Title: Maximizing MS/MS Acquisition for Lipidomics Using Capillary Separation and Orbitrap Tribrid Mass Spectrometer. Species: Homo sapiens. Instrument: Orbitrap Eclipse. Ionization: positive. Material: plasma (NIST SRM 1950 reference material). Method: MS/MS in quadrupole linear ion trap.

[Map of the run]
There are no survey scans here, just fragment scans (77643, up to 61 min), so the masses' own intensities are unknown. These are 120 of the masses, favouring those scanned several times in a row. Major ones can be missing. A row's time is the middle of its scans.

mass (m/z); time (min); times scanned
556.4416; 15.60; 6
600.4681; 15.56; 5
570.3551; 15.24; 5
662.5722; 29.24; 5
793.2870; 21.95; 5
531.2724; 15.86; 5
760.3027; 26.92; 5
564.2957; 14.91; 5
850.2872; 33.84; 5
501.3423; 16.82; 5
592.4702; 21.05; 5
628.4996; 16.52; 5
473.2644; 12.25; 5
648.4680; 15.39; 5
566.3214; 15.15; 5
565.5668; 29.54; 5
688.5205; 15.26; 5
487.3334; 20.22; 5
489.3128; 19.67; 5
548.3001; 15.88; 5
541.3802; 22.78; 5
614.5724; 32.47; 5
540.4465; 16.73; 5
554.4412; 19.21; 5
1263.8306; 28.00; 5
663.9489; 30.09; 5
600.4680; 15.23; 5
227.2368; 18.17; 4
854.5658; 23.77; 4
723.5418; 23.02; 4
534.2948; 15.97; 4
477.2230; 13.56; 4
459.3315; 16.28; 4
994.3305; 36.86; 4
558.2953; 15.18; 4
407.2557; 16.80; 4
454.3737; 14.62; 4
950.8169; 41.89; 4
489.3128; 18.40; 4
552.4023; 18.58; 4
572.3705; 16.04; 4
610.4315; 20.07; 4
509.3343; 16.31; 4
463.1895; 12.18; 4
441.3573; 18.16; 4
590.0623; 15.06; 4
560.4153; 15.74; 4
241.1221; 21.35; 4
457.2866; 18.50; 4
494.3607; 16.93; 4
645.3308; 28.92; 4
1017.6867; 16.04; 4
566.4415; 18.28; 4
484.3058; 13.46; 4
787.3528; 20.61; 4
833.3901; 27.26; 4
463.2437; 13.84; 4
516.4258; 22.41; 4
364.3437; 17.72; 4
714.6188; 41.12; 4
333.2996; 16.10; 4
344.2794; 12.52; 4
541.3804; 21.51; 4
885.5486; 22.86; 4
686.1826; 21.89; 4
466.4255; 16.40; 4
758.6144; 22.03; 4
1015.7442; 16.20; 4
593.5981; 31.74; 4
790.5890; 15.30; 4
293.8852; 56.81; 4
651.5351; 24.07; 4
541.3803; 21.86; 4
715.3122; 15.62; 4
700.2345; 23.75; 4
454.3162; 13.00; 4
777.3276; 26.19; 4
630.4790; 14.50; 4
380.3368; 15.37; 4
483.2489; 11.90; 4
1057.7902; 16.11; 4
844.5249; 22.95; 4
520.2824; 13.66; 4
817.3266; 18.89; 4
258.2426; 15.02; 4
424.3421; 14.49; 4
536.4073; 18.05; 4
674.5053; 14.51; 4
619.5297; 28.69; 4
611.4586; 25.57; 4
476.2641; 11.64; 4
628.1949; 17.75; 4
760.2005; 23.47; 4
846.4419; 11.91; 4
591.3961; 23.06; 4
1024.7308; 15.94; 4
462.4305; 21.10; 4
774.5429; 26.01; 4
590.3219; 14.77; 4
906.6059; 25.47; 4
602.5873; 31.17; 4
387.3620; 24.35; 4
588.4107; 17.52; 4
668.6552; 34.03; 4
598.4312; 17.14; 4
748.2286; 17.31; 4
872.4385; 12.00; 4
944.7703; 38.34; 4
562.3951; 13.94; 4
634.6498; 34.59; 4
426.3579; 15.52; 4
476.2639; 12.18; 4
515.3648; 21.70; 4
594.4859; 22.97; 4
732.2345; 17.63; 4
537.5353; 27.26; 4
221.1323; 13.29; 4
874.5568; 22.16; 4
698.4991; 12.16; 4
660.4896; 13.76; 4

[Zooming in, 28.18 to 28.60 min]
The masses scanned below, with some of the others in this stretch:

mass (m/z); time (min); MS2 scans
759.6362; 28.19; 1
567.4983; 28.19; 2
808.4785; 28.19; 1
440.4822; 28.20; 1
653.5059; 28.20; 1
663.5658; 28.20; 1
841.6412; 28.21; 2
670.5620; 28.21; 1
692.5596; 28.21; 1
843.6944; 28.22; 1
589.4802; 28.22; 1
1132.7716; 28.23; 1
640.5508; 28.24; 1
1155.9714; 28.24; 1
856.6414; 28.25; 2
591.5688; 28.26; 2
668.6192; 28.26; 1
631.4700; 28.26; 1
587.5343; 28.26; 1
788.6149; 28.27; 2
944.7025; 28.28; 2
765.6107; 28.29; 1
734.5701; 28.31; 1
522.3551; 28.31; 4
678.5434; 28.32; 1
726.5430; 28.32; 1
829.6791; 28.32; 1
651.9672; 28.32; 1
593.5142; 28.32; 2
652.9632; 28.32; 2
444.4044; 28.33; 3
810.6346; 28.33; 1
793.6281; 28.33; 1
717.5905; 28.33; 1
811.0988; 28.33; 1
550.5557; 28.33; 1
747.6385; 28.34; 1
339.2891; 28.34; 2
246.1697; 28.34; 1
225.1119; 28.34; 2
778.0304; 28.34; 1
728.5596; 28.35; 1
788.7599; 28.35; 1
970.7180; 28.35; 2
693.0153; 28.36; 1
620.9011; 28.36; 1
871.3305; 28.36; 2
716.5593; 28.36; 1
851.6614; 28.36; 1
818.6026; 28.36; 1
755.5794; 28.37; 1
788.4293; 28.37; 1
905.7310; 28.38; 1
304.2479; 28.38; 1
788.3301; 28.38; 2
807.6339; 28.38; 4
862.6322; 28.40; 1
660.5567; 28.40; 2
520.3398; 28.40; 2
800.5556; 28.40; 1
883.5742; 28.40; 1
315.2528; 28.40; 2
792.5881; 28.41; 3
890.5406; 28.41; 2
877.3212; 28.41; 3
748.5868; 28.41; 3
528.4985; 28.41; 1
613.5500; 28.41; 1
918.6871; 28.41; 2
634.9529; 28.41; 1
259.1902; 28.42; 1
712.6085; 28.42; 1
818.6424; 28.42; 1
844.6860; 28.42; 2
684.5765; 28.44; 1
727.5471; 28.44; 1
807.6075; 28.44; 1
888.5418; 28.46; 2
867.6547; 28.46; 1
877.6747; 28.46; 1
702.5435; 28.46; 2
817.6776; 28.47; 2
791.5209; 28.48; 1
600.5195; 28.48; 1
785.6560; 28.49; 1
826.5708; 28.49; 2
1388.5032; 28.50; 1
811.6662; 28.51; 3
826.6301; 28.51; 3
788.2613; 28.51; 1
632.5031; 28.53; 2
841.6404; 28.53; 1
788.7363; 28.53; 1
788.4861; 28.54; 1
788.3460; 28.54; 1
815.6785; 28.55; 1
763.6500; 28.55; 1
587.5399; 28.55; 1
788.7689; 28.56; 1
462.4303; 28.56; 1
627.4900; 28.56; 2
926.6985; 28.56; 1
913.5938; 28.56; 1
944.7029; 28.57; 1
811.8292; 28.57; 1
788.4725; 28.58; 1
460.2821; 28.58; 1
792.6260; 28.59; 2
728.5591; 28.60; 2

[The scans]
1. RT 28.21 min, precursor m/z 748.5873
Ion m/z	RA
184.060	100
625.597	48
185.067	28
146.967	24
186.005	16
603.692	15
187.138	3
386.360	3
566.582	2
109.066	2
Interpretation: Tentatively the lipid PC 33:0 (C41H82NO8P, [M+H]+). A better scan would help confirm this. Estimated probability 0.53.
Fragment ions:
- 184.060 C8H10NO4+
- 185.067 C8H11NO4+•

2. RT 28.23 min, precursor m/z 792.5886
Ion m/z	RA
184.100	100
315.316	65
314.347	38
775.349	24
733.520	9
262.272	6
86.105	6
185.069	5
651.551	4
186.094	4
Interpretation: Tentatively the lipid PC 38:4 (C46H84NO8P, [M+H-H2O]+). A better scan would help confirm this. Estimated probability 0.69.

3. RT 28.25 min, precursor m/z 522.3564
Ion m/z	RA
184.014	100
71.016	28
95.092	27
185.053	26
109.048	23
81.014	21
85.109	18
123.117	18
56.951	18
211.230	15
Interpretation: Ion formula probably C26H53NO7P+. A better scan would help confirm this. Some main peaks are unassigned, so the spectrum may be mixed.

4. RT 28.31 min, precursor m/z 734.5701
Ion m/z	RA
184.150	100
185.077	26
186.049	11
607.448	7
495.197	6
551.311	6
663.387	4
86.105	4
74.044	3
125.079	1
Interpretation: Ion formula probably C40H81NO8P+. This ion alone may not settle the call. Some main peaks are unassigned, so the spectrum may be mixed.

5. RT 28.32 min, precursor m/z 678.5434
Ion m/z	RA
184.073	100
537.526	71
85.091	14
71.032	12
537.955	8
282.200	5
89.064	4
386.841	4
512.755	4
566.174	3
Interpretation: Ion formula probably C37H77NO7P+. Estimated probability 0.74. Likely class: Glycerophospholipids.
Fragment ions:
- 184.073 C5H15NO4P+

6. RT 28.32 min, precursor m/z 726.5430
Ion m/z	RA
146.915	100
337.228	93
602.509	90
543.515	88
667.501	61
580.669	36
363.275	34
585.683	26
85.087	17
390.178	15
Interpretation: Ion formula probably C41H77NO7P+.

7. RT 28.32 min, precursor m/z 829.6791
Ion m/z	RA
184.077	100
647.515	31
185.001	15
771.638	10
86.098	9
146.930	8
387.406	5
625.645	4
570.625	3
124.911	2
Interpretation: Ion formula probably C47H94N2O7P+.

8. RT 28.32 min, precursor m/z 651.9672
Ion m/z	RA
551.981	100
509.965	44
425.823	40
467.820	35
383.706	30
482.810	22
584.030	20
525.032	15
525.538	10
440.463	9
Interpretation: Reads as inorganic or metal-containing ion. Estimated probability 0.65.

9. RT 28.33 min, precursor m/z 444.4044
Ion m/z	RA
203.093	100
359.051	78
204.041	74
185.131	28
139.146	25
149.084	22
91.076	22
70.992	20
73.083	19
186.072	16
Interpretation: Ion formula probably C26H54NO4+.

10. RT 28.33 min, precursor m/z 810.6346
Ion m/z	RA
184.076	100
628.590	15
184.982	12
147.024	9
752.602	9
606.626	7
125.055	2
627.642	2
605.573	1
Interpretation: Ion formula probably C47H89NO7P+. A better scan would help confirm this. Estimated probability 0.77.
Fragment ions:
- 184.076 C12H10NO+

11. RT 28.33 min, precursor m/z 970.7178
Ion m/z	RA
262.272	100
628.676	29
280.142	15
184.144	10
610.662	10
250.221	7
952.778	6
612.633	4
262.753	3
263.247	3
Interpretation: Composition C54H100NO13+; not identified further. A better scan would help confirm this. Some main peaks are unassigned, so the spectrum may be mixed.

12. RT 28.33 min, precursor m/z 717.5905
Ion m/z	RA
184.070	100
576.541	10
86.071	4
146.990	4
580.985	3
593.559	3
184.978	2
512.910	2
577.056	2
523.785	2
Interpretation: Composition C40H82N2O6P+; not identified further.

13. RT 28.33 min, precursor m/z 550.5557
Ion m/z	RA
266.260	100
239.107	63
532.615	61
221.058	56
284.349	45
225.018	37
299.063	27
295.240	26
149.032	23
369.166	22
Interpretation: Ion formula probably C36H72NO2+.

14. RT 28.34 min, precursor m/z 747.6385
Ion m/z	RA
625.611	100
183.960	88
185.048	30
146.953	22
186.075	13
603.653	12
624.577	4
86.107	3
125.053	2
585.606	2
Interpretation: Composition C42H88N2O6P+; not identified further. A better scan would help confirm this.

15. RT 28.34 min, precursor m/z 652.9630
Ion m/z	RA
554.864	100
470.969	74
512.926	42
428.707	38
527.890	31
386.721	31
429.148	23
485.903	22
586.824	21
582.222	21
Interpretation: Reads as inorganic or metal-containing ion. Estimated probability 0.65.

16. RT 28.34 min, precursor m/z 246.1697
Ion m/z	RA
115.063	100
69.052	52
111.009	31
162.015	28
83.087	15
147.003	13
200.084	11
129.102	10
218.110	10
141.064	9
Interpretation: Ion formula probably C12H24NO4+.

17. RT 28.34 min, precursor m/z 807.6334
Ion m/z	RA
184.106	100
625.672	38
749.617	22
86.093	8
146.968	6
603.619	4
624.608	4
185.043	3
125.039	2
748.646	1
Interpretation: Likely the lipid SM 40:2;O2 (C45H89N2O6P, [M+Na]+). A better scan would help confirm this. Estimated probability 0.86.
Fragment ions:
- 603.619 C40H79N2O+
- 749.617 C44H87NaO5P+ loss of CH2N2O

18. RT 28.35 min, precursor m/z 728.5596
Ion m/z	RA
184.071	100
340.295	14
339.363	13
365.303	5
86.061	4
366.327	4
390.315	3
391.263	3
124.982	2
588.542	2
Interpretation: Ion formula probably C41H79NO7P+.

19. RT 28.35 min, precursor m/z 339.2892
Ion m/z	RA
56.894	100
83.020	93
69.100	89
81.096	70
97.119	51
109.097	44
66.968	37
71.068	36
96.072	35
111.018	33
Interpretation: Composition C21H39O3+; not identified further. A better scan would help confirm this. Some main peaks are unassigned, so the spectrum may be mixed.

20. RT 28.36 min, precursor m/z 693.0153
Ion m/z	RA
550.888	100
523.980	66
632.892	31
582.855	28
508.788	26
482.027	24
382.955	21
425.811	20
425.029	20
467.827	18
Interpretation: Reads as inorganic or metal-containing ion. Estimated probability 0.65.

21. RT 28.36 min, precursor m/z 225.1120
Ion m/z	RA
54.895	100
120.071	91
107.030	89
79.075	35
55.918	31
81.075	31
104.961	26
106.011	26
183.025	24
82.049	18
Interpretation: Composition C12H17O4+; not identified further. A better scan would help confirm this. Some main peaks are unassigned, so the spectrum may be mixed.

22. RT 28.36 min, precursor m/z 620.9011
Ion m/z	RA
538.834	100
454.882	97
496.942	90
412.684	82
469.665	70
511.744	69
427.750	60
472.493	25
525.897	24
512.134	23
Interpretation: Reads as inorganic or metal-containing ion. Estimated probability 0.65.

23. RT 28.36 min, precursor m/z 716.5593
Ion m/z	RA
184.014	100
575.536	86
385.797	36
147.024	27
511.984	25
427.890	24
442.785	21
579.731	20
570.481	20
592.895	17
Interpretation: Ion formula probably C40H79NO7P+. Some main peaks are unassigned, so the spectrum may be mixed.

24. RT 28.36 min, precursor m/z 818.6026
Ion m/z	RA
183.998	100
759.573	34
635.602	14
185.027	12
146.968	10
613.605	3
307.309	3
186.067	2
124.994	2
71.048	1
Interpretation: Ion formula probably C48H85NO7P+. A better scan would help confirm this. Some main peaks are unassigned, so the spectrum may be mixed.

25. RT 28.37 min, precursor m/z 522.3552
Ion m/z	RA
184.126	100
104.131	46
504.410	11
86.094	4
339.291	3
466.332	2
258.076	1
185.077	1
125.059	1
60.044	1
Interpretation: Ion formula probably C26H53NO7P+. A better scan would help confirm this.

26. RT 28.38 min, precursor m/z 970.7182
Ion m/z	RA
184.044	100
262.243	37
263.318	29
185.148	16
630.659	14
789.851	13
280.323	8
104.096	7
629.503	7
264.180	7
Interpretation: Composition C54H100NO13+; not identified further. A better scan would help confirm this.

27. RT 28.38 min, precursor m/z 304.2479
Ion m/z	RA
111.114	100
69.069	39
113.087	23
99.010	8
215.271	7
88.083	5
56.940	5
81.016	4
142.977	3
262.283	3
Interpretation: Ion formula probably C16H34NO4+. Some main peaks are unassigned, so the spectrum may be mixed.

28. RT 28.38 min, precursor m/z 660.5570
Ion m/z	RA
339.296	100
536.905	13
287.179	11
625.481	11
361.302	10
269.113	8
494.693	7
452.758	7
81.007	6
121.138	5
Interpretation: Composition C41H74NO5+; not identified further. A better scan would help confirm this. Some main peaks are unassigned, so the spectrum may be mixed.

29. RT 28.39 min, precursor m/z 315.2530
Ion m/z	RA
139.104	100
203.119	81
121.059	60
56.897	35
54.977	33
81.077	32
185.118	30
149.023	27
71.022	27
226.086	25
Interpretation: Ion formula probably C18H35O4+. Some main peaks are unassigned, so the spectrum may be mixed.

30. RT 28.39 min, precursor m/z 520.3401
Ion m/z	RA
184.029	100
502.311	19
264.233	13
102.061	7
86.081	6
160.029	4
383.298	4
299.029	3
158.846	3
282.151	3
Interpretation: Composition C26H51NO7P+; not identified further. A better scan would help confirm this.

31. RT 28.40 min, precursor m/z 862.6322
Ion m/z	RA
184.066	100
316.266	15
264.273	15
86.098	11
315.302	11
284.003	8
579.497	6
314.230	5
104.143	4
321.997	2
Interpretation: Ion formula probably C50H89NO8P+. A better scan would help confirm this.

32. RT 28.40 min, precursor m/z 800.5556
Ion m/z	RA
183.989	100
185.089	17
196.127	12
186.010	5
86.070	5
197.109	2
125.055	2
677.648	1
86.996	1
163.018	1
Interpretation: Likely the lipid PE O-40:6 (C45H80NO7P, [M+Na]+). This ion alone may not settle the call. Estimated probability 0.74.

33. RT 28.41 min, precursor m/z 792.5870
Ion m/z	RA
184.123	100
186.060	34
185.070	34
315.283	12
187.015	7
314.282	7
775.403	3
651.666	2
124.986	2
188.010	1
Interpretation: Ion formula probably C46H83NO7P+. A better scan would help confirm this.

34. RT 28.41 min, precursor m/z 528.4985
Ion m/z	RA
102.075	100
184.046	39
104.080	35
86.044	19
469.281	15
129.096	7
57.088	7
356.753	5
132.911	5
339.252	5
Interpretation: Ion formula probably C32H66NO4+.

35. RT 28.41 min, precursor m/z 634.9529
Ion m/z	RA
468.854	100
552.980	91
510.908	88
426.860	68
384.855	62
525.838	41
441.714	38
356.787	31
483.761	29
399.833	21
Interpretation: Reads as inorganic or metal-containing ion. Estimated probability 0.65.

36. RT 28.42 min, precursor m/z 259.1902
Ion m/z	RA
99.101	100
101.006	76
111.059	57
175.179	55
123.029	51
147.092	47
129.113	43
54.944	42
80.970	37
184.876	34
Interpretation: No confident formula. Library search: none.

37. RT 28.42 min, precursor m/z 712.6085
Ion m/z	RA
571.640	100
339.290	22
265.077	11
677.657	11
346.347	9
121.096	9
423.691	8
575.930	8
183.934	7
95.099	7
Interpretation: Ion formula probably C42H82NO7+. Some main peaks are unassigned, so the spectrum may be mixed.

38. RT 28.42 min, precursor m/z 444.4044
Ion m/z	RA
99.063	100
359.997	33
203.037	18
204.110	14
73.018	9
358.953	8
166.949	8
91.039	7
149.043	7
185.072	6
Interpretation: Ion formula probably C26H54NO4+. Some main peaks are unassigned, so the spectrum may be mixed.

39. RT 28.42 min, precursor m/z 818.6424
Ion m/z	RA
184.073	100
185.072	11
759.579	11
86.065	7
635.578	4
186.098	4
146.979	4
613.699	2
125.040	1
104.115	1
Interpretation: Ion formula probably C49H89NO6P+.
Fragment ions:
- 184.073 C5H15NO4P+

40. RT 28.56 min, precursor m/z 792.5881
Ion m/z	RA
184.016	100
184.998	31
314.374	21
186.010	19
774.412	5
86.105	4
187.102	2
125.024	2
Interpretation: Ion formula probably C46H83NO7P+. A better scan would help confirm this. Estimated probability 0.80.
Fragment ions:
- 184.016 C7H7NO3P+

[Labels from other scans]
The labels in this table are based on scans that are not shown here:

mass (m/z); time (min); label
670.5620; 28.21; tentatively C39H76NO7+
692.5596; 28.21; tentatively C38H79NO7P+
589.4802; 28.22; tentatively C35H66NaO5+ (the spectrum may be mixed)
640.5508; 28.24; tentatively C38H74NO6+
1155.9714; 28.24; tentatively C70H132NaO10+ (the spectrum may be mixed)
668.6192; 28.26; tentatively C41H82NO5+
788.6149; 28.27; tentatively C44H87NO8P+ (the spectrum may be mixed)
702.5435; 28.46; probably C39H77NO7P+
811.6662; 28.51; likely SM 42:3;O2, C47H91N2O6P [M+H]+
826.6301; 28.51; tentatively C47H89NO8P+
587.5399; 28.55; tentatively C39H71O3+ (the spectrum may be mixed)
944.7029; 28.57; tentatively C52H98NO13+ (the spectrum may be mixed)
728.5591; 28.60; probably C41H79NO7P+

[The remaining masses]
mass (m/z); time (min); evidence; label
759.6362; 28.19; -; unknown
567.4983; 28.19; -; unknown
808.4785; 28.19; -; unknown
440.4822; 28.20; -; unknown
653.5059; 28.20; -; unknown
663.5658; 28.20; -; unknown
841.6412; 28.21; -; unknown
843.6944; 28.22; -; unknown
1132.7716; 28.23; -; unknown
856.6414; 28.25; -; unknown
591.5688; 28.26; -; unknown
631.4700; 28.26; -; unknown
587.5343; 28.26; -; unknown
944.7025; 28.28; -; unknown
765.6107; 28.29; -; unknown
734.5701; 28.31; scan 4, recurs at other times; tentatively C40H81NO8P+ (the spectrum may be mixed) (perhaps background, or a peak's tail)
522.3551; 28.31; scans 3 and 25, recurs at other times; tentatively C26H53NO7P+ (the spectrum may be mixed) (perhaps background, or a peak's tail)
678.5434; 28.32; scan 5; tentatively C37H77NO7P+
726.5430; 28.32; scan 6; tentatively C41H77NO7P+
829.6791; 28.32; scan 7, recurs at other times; tentatively C47H94N2O7P+ (perhaps background, or a peak's tail)
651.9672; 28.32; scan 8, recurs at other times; probably an inorganic or metal-containing ion (perhaps background, or a peak's tail)
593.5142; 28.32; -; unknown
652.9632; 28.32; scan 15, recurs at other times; probably an inorganic or metal-containing ion (perhaps background, or a peak's tail)
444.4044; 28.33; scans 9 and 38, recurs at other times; tentatively C26H54NO4+ (perhaps background, or a peak's tail)
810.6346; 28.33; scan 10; tentatively C47H89NO7P+
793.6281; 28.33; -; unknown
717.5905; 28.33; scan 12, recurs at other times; probably C40H82N2O6P+ (perhaps background, or a peak's tail)
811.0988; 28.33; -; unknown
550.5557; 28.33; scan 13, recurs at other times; tentatively C36H72NO2+ (perhaps background, or a peak's tail)
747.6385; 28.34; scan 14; probably C42H88N2O6P+
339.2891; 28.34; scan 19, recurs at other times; probably C21H39O3+ (the spectrum may be mixed) (perhaps background, or a peak's tail)
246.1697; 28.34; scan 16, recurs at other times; tentatively C12H24NO4+ (perhaps background, or a peak's tail)
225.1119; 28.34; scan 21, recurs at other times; probably C12H17O4+ (the spectrum may be mixed) (perhaps background, or a peak's tail)
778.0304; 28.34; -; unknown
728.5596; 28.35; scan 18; tentatively C41H79NO7P+
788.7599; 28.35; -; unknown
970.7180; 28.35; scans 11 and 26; probably C54H100NO13+ (the spectrum may be mixed)
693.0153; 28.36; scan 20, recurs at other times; probably an inorganic or metal-containing ion (perhaps background, or a peak's tail)
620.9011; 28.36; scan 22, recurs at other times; probably an inorganic or metal-containing ion (perhaps background, or a peak's tail)
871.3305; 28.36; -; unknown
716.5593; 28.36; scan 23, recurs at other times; tentatively C40H79NO7P+ (the spectrum may be mixed) (perhaps background, or a peak's tail)
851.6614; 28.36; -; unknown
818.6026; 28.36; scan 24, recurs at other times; tentatively C48H85NO7P+ (the spectrum may be mixed) (perhaps background, or a peak's tail)
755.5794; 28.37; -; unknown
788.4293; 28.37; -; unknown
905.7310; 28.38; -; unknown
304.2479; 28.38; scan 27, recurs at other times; tentatively C16H34NO4+ (the spectrum may be mixed) (perhaps background, or a peak's tail)
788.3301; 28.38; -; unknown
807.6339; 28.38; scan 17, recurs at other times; likely SM 40:2;O2, C45H89N2O6P [M+Na]+ (perhaps background, or a peak's tail)
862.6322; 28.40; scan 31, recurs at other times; tentatively C50H89NO8P+ (perhaps background, or a peak's tail)
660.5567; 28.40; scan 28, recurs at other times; probably C41H74NO5+ (the spectrum may be mixed) (perhaps background, or a peak's tail)
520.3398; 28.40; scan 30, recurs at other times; probably C26H51NO7P+ (perhaps background, or a peak's tail)
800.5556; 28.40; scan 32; likely PE O-40:6, C45H80NO7P [M+Na]+
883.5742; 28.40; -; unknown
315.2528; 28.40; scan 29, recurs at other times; tentatively C18H35O4+ (the spectrum may be mixed) (perhaps background, or a peak's tail)
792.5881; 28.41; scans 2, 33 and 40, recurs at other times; tentatively PC 38:4, C46H84NO8P [M+H-H2O]+ (perhaps background, or a peak's tail)
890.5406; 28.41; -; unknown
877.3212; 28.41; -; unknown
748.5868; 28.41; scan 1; tentatively PC 33:0, C41H82NO8P [M+H]+
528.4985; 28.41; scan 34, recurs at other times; tentatively C32H66NO4+ (perhaps background, or a peak's tail)
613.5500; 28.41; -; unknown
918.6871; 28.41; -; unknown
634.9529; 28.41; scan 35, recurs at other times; probably an inorganic or metal-containing ion (perhaps background, or a peak's tail)
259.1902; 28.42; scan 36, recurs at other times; unknown (perhaps background, or a peak's tail)
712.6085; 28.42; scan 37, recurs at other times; tentatively C42H82NO7+ (the spectrum may be mixed) (perhaps background, or a peak's tail)
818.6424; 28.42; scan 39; tentatively C49H89NO6P+
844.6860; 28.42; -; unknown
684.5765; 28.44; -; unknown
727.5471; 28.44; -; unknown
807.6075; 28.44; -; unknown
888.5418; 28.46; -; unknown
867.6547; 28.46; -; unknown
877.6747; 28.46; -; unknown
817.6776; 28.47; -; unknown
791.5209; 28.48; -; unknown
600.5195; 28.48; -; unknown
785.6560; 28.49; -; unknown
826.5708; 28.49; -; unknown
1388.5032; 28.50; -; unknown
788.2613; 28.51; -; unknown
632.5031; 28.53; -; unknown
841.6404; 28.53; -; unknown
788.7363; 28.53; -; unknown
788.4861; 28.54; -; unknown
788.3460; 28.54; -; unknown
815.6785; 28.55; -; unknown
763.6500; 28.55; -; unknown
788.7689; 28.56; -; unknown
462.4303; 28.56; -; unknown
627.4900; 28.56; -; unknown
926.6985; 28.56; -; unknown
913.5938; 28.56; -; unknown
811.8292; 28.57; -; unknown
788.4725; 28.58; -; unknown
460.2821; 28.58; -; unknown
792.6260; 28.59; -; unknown